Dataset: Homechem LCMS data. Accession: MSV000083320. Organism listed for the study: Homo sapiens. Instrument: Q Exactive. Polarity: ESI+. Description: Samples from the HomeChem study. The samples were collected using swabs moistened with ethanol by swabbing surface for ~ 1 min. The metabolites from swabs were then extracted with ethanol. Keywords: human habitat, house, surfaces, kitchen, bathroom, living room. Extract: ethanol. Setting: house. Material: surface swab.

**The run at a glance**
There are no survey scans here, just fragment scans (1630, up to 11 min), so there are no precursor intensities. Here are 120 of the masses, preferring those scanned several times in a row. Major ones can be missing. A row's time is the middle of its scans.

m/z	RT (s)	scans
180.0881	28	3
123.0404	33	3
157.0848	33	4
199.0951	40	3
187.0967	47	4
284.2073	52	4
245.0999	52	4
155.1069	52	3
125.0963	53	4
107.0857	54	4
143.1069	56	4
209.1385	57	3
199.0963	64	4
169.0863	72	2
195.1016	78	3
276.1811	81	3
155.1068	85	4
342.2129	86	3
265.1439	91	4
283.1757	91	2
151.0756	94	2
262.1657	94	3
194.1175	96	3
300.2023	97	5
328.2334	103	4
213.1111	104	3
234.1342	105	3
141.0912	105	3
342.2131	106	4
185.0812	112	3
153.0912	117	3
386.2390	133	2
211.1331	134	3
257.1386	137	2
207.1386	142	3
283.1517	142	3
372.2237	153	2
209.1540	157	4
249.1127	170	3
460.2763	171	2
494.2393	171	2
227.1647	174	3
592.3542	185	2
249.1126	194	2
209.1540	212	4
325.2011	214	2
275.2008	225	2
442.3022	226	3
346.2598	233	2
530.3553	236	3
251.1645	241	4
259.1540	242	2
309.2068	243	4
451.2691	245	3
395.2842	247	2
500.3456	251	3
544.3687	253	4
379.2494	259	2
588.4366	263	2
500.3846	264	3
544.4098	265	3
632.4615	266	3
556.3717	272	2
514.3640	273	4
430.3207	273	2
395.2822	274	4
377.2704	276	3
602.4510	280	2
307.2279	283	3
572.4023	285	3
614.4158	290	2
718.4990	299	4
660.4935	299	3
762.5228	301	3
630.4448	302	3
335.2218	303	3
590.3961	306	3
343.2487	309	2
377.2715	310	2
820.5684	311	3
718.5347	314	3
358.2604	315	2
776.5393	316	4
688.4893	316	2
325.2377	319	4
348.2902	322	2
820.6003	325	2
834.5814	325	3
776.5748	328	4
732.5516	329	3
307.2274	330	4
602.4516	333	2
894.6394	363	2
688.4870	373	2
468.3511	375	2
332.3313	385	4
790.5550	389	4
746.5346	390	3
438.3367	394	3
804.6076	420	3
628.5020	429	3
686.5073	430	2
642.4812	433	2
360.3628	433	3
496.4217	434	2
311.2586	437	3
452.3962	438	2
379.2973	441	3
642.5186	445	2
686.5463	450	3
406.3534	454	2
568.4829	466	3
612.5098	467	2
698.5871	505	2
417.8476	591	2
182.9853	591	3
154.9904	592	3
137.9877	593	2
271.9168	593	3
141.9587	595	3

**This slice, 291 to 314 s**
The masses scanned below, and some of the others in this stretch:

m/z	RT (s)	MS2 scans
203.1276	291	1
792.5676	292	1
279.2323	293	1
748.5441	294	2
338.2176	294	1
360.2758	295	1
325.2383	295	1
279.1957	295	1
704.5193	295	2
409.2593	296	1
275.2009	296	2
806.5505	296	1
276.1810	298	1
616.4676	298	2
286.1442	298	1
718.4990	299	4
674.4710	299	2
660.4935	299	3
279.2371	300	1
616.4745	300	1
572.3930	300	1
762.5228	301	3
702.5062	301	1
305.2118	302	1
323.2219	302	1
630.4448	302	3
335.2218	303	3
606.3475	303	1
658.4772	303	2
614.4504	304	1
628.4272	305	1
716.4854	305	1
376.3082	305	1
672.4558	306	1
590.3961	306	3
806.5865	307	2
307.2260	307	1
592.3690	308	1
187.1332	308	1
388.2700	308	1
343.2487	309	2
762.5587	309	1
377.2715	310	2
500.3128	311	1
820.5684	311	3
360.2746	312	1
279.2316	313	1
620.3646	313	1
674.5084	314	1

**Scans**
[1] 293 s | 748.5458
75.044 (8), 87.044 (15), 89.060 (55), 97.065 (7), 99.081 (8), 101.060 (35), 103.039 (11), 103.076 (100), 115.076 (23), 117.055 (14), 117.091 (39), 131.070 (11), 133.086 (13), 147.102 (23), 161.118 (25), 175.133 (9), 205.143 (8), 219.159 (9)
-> Ion C36H78NO14+, likely [M+NH4]+ of C36H74O14; structure open. Confidence 0.77.
Fragment ions:
- 75.044 = C3H7O2+
- 87.044 = C4H7O2+
- 89.060 = C4H9O2+
- 97.065 = C6H9O+
- 99.081 = C6H11O+
- 101.060 = C5H9O2+
- 103.039 = C4H7O3+
- 103.076 = C5H11O2+
- 115.076 = C6H11O2+
- 117.055 = C5H9O3+
- 117.091 = C6H13O2+
- 131.070 = C6H11O3+
- 147.102 = C7H15O3+
- 161.118 = C8H17O3+
- 175.133 = C9H19O3+
- 205.143 = C10H21O4+
- 219.159 = C11H23O4+

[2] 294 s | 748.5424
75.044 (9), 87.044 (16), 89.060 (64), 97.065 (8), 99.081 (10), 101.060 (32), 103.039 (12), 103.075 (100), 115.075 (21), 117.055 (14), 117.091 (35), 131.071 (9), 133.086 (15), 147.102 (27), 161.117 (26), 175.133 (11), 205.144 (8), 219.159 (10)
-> Ion C36H78NO14+, likely [M+NH4]+ of C36H74O14; structure open. Confidence 0.77.
Fragment ions:
- 75.044 = C3H7O2+
- 87.044 = C4H7O2+
- 89.060 = C4H9O2+
- 97.065 = C6H9O+
- 99.081 = C6H11O+
- 101.060 = C5H9O2+
- 103.039 = C4H7O3+
- 103.075 = C5H11O2+
- 115.075 = C6H11O2+
- 117.055 = C5H9O3+
- 117.091 = C6H13O2+
- 131.071 = C6H11O3+
- 147.102 = C7H15O3+
- 161.117 = C8H17O3+
- 175.133 = C9H19O3+
- 205.144 = C10H21O4+
- 219.159 = C11H23O4+

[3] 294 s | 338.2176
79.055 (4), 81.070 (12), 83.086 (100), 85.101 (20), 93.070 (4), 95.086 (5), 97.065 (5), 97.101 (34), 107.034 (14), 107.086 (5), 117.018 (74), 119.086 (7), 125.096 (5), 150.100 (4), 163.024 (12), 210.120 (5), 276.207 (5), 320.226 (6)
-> Formula candidates: C15H32NO7+, score 0.79. If right, neutral C15H28O7, [M+NH4]+. Assuming C15H32NO7+: peaks explained: 163.024 C5H7O6+, 125.096 C8H13O+, 119.086 C9H11+, 117.018 C4H5O4+, 107.086 C8H11+, 107.034 C3H7O4+, 97.101 C7H13+, 97.065 C6H9O+, 95.086 C7H11+, 93.070 C7H9+, 85.101 C6H13+, 83.086 C6H11+, 81.070 C6H9+, 79.055 C6H7+. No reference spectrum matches.

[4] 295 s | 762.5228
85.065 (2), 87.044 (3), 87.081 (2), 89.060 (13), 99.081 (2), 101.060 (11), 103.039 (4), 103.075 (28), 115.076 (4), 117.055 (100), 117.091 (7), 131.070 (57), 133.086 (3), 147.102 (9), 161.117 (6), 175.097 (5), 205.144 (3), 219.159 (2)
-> Ion C36H76NO15+, likely [M+NH4]+ of C36H72O15; structure open. Confidence 0.81. Likely class: Carboxylic acids and derivatives.
Fragment ions:
- 89.060 = C4H9O2+
- 101.060 = C5H9O2+
- 103.075 = C5H11O2+
- 117.055 = C5H9O3+
- 117.091 = C6H13O2+
- 131.070 = C6H11O3+
- 147.102 = C7H15O3+
- 161.117 = C8H17O3+
- 175.097 = C8H15O4+

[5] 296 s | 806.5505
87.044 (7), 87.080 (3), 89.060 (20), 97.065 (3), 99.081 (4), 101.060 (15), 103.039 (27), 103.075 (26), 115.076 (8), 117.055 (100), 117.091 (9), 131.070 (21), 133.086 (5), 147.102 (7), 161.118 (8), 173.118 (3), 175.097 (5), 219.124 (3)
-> Small ions: 161.118 C8H17O3+, 147.102 C7H15O3+, 131.070 C6H11O3+, 117.091 C6H13O2+, 117.055 C5H9O3+, 115.076 C6H11O2+, 103.075 C5H11O2+, 103.039 C4H7O3+, 101.060 C5H9O2+, 89.060 C4H9O2+, 87.044 C4H7O2+. Possible markers: 89.060 (polyethylene glycol unit). Formula: undetermined. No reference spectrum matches.

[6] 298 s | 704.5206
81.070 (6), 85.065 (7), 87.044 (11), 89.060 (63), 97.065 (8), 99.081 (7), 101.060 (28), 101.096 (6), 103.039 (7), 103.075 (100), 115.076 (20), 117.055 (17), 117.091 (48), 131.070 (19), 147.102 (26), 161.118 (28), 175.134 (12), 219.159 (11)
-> Ion C34H74NO13+, likely [M+NH4]+ of C34H70O13; structure open. Confidence 0.71.
Fragment ions:
- 81.070 = C6H9+
- 85.065 = C5H9O+
- 87.044 = C4H7O2+
- 89.060 = C4H9O2+
- 97.065 = C6H9O+
- 99.081 = C6H11O+
- 101.060 = C5H9O2+
- 101.096 = C6H13O+
- 103.039 = C4H7O3+
- 103.075 = C5H11O2+
- 115.076 = C6H11O2+
- 117.055 = C5H9O3+
- 117.091 = C6H13O2+
- 131.070 = C6H11O3+
- 147.102 = C7H15O3+
- 161.118 = C8H17O3+
- 175.134 = C9H19O3+
- 219.159 = C11H23O4+

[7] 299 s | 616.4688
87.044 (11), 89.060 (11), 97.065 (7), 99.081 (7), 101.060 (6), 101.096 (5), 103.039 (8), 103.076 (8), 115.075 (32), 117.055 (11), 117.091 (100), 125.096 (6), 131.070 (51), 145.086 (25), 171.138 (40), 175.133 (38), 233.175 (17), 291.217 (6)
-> Small ions: 171.138 C10H19O2+, 145.086 C7H13O3+, 131.070 C6H11O3+, 125.096 C8H13O+, 117.091 C6H13O2+, 117.055 C5H9O3+, 115.075 C6H11O2+, 103.076 C5H11O2+, 103.039 C4H7O3+, 101.096 C6H13O+, 101.060 C5H9O2+, 99.081 C6H11O+, 97.065 C6H9O+, 89.060 C4H9O2+, 87.044 C4H7O2+. Formula candidates: C34H67NO6P+, score 0.22. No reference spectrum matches.

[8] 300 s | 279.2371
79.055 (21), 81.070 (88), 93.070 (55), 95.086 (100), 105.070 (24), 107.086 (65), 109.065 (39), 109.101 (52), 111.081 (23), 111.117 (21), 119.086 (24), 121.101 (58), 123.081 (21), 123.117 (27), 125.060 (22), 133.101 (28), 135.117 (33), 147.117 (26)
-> Small ions: 79.055 C6H7+. Formula: undetermined. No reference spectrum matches.

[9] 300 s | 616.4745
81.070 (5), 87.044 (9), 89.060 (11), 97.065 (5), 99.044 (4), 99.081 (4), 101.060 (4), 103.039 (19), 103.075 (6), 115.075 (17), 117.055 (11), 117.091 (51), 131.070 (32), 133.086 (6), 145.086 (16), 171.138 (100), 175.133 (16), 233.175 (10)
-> Small ions: 171.138 C10H19O2+, 145.086 C7H13O3+, 131.070 C6H11O3+, 117.091 C6H13O2+, 117.055 C5H9O3+, 115.075 C6H11O2+, 103.075 C5H11O2+, 103.039 C4H7O3+, 89.060 C4H9O2+, 87.044 C4H7O2+. Formula candidates: C41H62NO3+, score 0.48. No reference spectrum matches.

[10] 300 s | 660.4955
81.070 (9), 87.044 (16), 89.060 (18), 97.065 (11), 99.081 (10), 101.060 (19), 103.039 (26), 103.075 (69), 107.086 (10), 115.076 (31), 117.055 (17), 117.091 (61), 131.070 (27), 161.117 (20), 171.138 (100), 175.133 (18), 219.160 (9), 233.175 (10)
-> Small ions: 171.138 C10H19O2+, 161.117 C8H17O3+, 117.091 C6H13O2+, 117.055 C5H9O3+, 115.076 C6H11O2+, 107.086 C8H11+, 103.075 C5H11O2+, 103.039 C4H7O3+, 101.060 C5H9O2+, 99.081 C6H11O+, 97.065 C6H9O+, 89.060 C4H9O2+, 87.044 C4H7O2+, 81.070 C6H9+. Possible markers: 89.060 (polyethylene glycol unit). Formula candidates: C36H71NO7P+, score 0.34. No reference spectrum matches.

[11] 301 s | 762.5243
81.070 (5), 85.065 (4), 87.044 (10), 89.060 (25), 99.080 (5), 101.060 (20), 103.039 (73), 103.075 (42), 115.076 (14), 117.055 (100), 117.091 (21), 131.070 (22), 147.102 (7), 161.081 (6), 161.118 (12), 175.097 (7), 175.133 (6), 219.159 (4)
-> Ion formula probably C36H76NO15+. A better scan would help confirm this. Confidence 0.72.
Fragment ions:
- 81.070 = C6H9+
- 87.044 = C4H7O2+
- 89.060 = C4H9O2+
- 99.080 = C6H11O+
- 101.060 = C5H9O2+
- 103.039 = C4H7O3+
- 103.075 = C5H11O2+
- 115.076 = C6H11O2+
- 117.055 = C5H9O3+
- 117.091 = C6H13O2+
- 131.070 = C6H11O3+
- 147.102 = C7H15O3+
- 161.081 = C7H13O4+
- 161.118 = C8H17O3+
- 175.097 = C8H15O4+
- 175.133 = C9H19O3+
- 219.159 = C11H23O4+

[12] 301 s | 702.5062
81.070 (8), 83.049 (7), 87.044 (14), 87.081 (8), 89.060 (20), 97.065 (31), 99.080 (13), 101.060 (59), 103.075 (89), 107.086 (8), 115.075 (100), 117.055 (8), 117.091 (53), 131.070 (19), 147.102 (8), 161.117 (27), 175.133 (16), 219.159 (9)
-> Small ions: 161.117 C8H17O3+, 147.102 C7H15O3+, 131.070 C6H11O3+, 117.091 C6H13O2+, 117.055 C5H9O3+, 115.075 C6H11O2+, 107.086 C8H11+, 103.075 C5H11O2+, 101.060 C5H9O2+, 99.080 C6H11O+, 97.065 C6H9O+, 89.060 C4H9O2+, 87.081 C5H11O+, 87.044 C4H7O2+, 83.049 C5H7O+, 81.070 C6H9+. Possible markers: 89.060 (polyethylene glycol unit). Formula candidates: C40H68N3O7+, score 0.39; C38H73NO8P+, score 0.32. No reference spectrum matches.

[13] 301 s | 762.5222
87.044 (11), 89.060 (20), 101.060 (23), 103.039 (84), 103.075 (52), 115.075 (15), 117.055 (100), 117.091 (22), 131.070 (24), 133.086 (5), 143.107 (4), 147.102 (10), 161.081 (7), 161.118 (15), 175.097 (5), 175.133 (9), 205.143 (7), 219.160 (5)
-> Ion C36H76NO15+, likely [M+NH4]+ of C36H72O15; structure open. Confidence 0.74. Likely class: Carboxylic acids and derivatives. A better scan would help confirm this.
Fragment ions:
- 87.044 = C4H7O2+
- 89.060 = C4H9O2+
- 101.060 = C5H9O2+
- 103.039 = C4H7O3+
- 103.075 = C5H11O2+
- 115.075 = C6H11O2+
- 117.055 = C5H9O3+
- 117.091 = C6H13O2+
- 131.070 = C6H11O3+
- 143.107 = C8H15O2+
- 147.102 = C7H15O3+
- 161.081 = C7H13O4+
- 161.118 = C8H17O3+
- 175.097 = C8H15O4+
- 175.133 = C9H19O3+
- 205.143 = C10H21O4+
- 219.160 = C11H23O4+

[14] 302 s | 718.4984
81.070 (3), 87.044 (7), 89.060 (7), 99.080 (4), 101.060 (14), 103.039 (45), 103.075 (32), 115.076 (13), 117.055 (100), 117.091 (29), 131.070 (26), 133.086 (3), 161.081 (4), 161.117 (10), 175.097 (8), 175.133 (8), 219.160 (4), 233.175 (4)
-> Ion C34H72NO14+, likely [M+NH4]+ of C34H68O14; structure open. A better scan would help confirm this. Confidence 0.75.
Fragment ions:
- 87.044 = C4H7O2+
- 89.060 = C4H9O2+
- 101.060 = C5H9O2+
- 103.039 = C4H7O3+
- 103.075 = C5H11O2+
- 115.076 = C6H11O2+
- 117.055 = C5H9O3+
- 117.091 = C6H13O2+
- 131.070 = C6H11O3+
- 161.081 = C7H13O4+
- 161.117 = C8H17O3+
- 175.097 = C8H15O4+
- 175.133 = C9H19O3+
- 219.160 = C11H23O4+
- 233.175 = C12H25O4+

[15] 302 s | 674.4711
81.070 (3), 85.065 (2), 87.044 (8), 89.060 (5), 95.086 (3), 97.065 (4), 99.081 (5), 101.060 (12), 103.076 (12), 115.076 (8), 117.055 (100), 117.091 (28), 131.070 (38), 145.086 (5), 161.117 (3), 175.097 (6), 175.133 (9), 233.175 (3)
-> Ion C32H68NO13+, likely [M+NH4]+ of C32H64O13; structure open. A better scan would help confirm this. Confidence 0.78.
Fragment ions:
- 87.044 = C4H7O2+
- 89.060 = C4H9O2+
- 99.081 = C6H11O+
- 101.060 = C5H9O2+
- 103.076 = C5H11O2+
- 115.076 = C6H11O2+
- 117.055 = C5H9O3+
- 117.091 = C6H13O2+
- 131.070 = C6H11O3+
- 145.086 = C7H13O3+
- 175.097 = C8H15O4+
- 175.133 = C9H19O3+

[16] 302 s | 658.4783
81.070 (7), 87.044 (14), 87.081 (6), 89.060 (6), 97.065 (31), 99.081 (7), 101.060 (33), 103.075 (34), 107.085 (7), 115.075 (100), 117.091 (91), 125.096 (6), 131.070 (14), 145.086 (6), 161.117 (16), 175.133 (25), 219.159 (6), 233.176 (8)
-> Small ions: 161.117 C8H17O3+, 145.086 C7H13O3+, 131.070 C6H11O3+, 125.096 C8H13O+, 117.091 C6H13O2+, 115.075 C6H11O2+, 107.085 C8H11+, 103.075 C5H11O2+, 101.060 C5H9O2+, 99.081 C6H11O+, 97.065 C6H9O+, 89.060 C4H9O2+, 87.081 C5H11O+, 87.044 C4H7O2+, 81.070 C6H9+. Formula: undetermined. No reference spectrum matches.

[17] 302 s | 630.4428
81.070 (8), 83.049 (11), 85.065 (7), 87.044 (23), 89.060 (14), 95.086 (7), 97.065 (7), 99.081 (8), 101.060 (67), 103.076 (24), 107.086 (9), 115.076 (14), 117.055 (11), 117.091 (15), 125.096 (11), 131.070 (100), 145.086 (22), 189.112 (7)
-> Ion C30H64NO12+, likely [M+NH4]+ of C30H60O12; structure open. Confidence 0.77.
Fragment ions:
- 81.070 = C6H9+
- 83.049 = C5H7O+
- 85.065 = C5H9O+
- 87.044 = C4H7O2+
- 89.060 = C4H9O2+
- 95.086 = C7H11+
- 97.065 = C6H9O+
- 99.081 = C6H11O+
- 101.060 = C5H9O2+
- 103.076 = C5H11O2+
- 107.086 = C8H11+
- 115.076 = C6H11O2+
- 117.055 = C5H9O3+
- 117.091 = C6H13O2+
- 125.096 = C8H13O+
- 131.070 = C6H11O3+
- 145.086 = C7H13O3+
- 189.112 = C9H17O4+

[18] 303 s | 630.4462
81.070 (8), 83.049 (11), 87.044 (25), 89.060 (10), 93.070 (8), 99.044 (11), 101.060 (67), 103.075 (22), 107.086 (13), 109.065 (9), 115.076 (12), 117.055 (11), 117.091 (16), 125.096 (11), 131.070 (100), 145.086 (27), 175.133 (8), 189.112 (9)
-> Ion C30H64NO12+, likely [M+NH4]+ of C30H60O12; structure open. Confidence 0.77.
Fragment ions:
- 81.070 = C6H9+
- 83.049 = C5H7O+
- 87.044 = C4H7O2+
- 89.060 = C4H9O2+
- 93.070 = C7H9+
- 99.044 = C5H7O2+
- 101.060 = C5H9O2+
- 103.075 = C5H11O2+
- 107.086 = C8H11+
- 109.065 = C7H9O+
- 115.076 = C6H11O2+
- 117.055 = C5H9O3+
- 117.091 = C6H13O2+
- 125.096 = C8H13O+
- 131.070 = C6H11O3+
- 145.086 = C7H13O3+
- 175.133 = C9H19O3+
- 189.112 = C9H17O4+

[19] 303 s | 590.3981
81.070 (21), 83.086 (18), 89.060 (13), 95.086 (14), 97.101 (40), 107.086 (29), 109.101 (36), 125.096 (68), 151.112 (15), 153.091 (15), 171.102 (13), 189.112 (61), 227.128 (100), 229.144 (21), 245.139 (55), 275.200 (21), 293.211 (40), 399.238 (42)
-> Small ions: 171.102 C9H15O3+, 151.112 C10H15O+, 125.096 C8H13O+, 109.101 C8H13+, 107.086 C8H11+, 97.101 C7H13+, 95.086 C7H11+, 89.060 C4H9O2+, 83.086 C6H11+, 81.070 C6H9+. Formula: undetermined. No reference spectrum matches.

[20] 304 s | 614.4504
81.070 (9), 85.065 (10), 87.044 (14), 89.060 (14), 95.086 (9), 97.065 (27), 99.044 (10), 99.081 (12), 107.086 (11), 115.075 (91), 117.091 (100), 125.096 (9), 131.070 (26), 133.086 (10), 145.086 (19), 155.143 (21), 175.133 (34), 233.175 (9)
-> Ion C30H64NO11+, likely [M+NH4]+ of C30H60O11; structure open. Confidence 0.87. Likely class: Organooxygen compounds.
Fragment ions:
- 81.070 = C6H9+
- 85.065 = C5H9O+
- 87.044 = C4H7O2+
- 89.060 = C4H9O2+
- 95.086 = C7H11+
- 97.065 = C6H9O+
- 99.044 = C5H7O2+
- 99.081 = C6H11O+
- 107.086 = C8H11+
- 115.075 = C6H11O2+
- 117.091 = C6H13O2+
- 125.096 = C8H13O+
- 131.070 = C6H11O3+
- 145.086 = C7H13O3+
- 155.143 = C10H19O+
- 175.133 = C9H19O3+
- 233.175 = C12H25O4+
Structure candidates for C30H60O11 [M+NH4]+, most likely first:
- CC(O)COC(C)COC(C)COC(C)COC(C)COC(C)COC(C)COC(C)COC(C)COCC1CO1 (in silico), p=0.14
- CC(CO)OCC(C)OCC(C)OCC(C)OCC(C)OCC(C)OCC(C)OCC(C)OCC(C)OCC1CO1 (in silico), p=0.03
- none of these, p=0.83

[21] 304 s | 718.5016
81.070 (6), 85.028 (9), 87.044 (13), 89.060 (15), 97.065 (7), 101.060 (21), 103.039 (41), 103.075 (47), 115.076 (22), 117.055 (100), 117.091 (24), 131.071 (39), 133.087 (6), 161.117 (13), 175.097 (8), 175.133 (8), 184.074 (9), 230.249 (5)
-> Small ions: 161.117 C8H17O3+, 131.071 C6H11O3+, 117.091 C6H13O2+, 117.055 C5H9O3+, 115.076 C6H11O2+, 103.075 C5H11O2+, 103.039 C4H7O3+, 101.060 C5H9O2+, 97.065 C6H9O+, 89.060 C4H9O2+, 87.044 C4H7O2+, 85.028 C4H5O2+, 81.070 C6H9+. Possible markers: 89.060 (polyethylene glycol unit). Formula candidates: C38H73NO9P+, score 0.46; C40H68N3O8+, score 0.13. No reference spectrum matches.

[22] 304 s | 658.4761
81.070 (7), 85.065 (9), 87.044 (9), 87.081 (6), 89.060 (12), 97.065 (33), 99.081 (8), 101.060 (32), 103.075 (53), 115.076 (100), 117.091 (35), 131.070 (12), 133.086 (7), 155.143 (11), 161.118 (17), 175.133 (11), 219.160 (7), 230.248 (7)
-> Small ions: 161.118 C8H17O3+, 155.143 C10H19O+, 131.070 C6H11O3+, 117.091 C6H13O2+, 115.076 C6H11O2+, 103.075 C5H11O2+, 101.060 C5H9O2+, 99.081 C6H11O+, 97.065 C6H9O+, 89.060 C4H9O2+, 87.081 C5H11O+, 87.044 C4H7O2+, 85.065 C5H9O+, 81.070 C6H9+. Formula: undetermined. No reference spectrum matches.

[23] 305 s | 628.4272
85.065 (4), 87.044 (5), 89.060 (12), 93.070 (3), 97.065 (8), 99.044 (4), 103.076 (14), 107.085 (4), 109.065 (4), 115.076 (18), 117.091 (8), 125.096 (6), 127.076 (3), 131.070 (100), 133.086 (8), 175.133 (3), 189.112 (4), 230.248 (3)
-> Small ions: 131.070 C6H11O3+, 125.096 C8H13O+, 117.091 C6H13O2+, 115.076 C6H11O2+, 103.076 C5H11O2+, 97.065 C6H9O+, 89.060 C4H9O2+. Formula candidates: C30H62NO12+, score 0.35; C34H64NO5P2+, score 0.10. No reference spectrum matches.

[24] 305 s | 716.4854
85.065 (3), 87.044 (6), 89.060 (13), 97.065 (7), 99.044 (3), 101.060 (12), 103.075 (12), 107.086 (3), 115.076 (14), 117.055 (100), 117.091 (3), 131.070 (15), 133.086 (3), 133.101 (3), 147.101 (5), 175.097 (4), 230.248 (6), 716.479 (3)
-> Small ions: 131.070 C6H11O3+, 117.055 C5H9O3+, 115.076 C6H11O2+, 103.075 C5H11O2+, 101.060 C5H9O2+, 97.065 C6H9O+, 89.060 C4H9O2+, 87.044 C4H7O2+. Formula candidates: C40H66N3O8+, score 0.26; C38H71NO9P+, score 0.20. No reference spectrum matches.

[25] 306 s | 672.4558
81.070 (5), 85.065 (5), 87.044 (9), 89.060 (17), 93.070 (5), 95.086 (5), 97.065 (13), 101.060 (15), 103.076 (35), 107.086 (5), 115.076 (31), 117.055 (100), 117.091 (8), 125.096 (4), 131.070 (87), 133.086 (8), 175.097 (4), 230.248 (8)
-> Ion formula probably C32H66NO13+. This spectrum alone may not be enough to confirm it. Confidence 0.66.
Fragment ions:
- 81.070 = C6H9+
- 85.065 = C5H9O+
- 87.044 = C4H7O2+
- 89.060 = C4H9O2+
- 93.070 = C7H9+
- 95.086 = C7H11+
- 97.065 = C6H9O+
- 101.060 = C5H9O2+
- 103.076 = C5H11O2+
- 107.086 = C8H11+
- 115.076 = C6H11O2+
- 117.055 = C5H9O3+
- 117.091 = C6H13O2+
- 125.096 = C8H13O+
- 131.070 = C6H11O3+
- 175.097 = C8H15O4+
- 230.248 = C14H32NO+

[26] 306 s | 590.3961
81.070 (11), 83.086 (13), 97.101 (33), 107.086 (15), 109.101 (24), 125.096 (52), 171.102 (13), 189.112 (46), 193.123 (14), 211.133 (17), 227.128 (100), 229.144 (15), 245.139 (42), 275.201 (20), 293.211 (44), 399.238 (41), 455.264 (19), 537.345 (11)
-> Small ions: 171.102 C9H15O3+, 125.096 C8H13O+, 109.101 C8H13+, 107.086 C8H11+, 97.101 C7H13+, 83.086 C6H11+, 81.070 C6H9+. Formula: undetermined. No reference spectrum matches.

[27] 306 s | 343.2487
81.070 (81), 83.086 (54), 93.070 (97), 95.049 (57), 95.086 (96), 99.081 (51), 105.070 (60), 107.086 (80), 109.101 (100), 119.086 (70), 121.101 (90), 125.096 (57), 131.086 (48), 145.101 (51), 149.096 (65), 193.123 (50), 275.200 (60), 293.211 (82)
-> Ion C19H35O5+, likely [M+H]+ of C19H34O5; structure open. Confidence 0.82.
Fragment ions:
- 81.070 = C6H9+
- 83.086 = C6H11+
- 93.070 = C7H9+
- 95.049 = C6H7O+
- 95.086 = C7H11+
- 99.081 = C6H11O+
- 105.070 = C8H9+
- 107.086 = C8H11+
- 109.101 = C8H13+
- 119.086 = C9H11+
- 121.101 = C9H13+
- 125.096 = C8H13O+
- 131.086 = C10H11+
- 145.101 = C11H13+
- 149.096 = C10H13O+
- 275.200 = C18H27O2+
- 293.211 = C18H29O3+

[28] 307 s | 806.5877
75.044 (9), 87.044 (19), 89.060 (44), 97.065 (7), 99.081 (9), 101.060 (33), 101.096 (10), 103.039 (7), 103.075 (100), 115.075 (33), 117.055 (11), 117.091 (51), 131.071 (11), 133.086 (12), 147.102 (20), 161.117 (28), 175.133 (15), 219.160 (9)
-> Ion formula probably C39H84NO15+. Confidence 0.65.
Fragment ions:
- 75.044 = C3H7O2+
- 87.044 = C4H7O2+
- 89.060 = C4H9O2+
- 97.065 = C6H9O+
- 99.081 = C6H11O+
- 101.060 = C5H9O2+
- 101.096 = C6H13O+
- 103.039 = C4H7O3+
- 103.075 = C5H11O2+
- 115.075 = C6H11O2+
- 117.055 = C5H9O3+
- 117.091 = C6H13O2+
- 131.071 = C6H11O3+
- 147.102 = C7H15O3+
- 161.117 = C8H17O3+
- 175.133 = C9H19O3+
- 219.160 = C11H23O4+

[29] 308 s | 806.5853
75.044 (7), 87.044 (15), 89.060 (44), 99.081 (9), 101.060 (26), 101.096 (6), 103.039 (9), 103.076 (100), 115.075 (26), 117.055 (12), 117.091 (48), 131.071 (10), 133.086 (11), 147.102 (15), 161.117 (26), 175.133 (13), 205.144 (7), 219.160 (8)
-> Ion formula probably C39H84NO15+. Confidence 0.65.
Fragment ions:
- 75.044 = C3H7O2+
- 87.044 = C4H7O2+
- 89.060 = C4H9O2+
- 99.081 = C6H11O+
- 101.060 = C5H9O2+
- 101.096 = C6H13O+
- 103.039 = C4H7O3+
- 103.076 = C5H11O2+
- 115.075 = C6H11O2+
- 117.055 = C5H9O3+
- 117.091 = C6H13O2+
- 131.071 = C6H11O3+
- 147.102 = C7H15O3+
- 161.117 = C8H17O3+
- 175.133 = C9H19O3+
- 205.144 = C10H21O4+
- 219.160 = C11H23O4+

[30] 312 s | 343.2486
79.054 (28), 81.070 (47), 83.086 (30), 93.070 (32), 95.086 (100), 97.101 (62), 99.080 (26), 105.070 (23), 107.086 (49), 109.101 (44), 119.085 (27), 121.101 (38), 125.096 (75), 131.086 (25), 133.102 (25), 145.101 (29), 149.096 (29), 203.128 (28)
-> Ion C19H35O5+, likely [M+H]+ of C19H34O5; structure open. A better scan would help confirm this. Confidence 0.77.
Fragment ions:
- 79.054 = C6H7+
- 81.070 = C6H9+
- 83.086 = C6H11+
- 93.070 = C7H9+
- 95.086 = C7H11+
- 97.101 = C7H13+
- 99.080 = C6H11O+
- 105.070 = C8H9+
- 107.086 = C8H11+
- 109.101 = C8H13+
- 119.085 = C9H11+
- 121.101 = C9H13+
- 125.096 = C8H13O+
- 131.086 = C10H11+
- 145.101 = C11H13+
- 149.096 = C10H13O+
- 203.128 = C10H19O4+

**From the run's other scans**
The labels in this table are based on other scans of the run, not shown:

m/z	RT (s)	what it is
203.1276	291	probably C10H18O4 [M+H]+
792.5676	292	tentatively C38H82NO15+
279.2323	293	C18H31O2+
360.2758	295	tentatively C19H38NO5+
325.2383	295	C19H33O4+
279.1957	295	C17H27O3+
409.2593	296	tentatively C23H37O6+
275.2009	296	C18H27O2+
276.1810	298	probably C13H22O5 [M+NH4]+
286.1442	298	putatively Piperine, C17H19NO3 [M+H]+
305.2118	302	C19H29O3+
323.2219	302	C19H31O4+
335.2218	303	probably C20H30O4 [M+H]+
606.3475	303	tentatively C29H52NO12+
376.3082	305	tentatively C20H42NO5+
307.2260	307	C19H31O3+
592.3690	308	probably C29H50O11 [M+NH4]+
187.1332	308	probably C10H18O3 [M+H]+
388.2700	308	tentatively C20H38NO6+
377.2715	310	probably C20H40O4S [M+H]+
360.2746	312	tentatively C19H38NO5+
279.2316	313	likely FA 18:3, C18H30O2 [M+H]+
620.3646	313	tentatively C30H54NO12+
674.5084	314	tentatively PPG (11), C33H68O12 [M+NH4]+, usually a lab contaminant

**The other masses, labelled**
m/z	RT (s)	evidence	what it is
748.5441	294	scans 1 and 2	probably C36H74O14 [M+NH4]+
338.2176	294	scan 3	no label
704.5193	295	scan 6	probably C34H70O13 [M+NH4]+
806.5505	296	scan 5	no label
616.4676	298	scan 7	no label
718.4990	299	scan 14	probably C34H68O14 [M+NH4]+
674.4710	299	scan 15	probably C32H64O13 [M+NH4]+
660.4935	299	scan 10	no label
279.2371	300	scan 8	no label
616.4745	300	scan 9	no label
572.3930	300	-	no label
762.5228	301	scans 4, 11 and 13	probably C36H72O15 [M+NH4]+
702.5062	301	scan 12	no label
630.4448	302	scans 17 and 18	probably C30H60O12 [M+NH4]+
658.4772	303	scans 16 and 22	no label
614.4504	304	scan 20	probably C30H60O11 [M+NH4]+
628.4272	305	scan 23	no label
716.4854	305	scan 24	no label
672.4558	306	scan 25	tentatively C32H66NO13+
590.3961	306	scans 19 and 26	no label
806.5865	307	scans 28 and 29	tentatively C39H84NO15+
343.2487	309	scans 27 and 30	probably C19H34O5 [M+H]+
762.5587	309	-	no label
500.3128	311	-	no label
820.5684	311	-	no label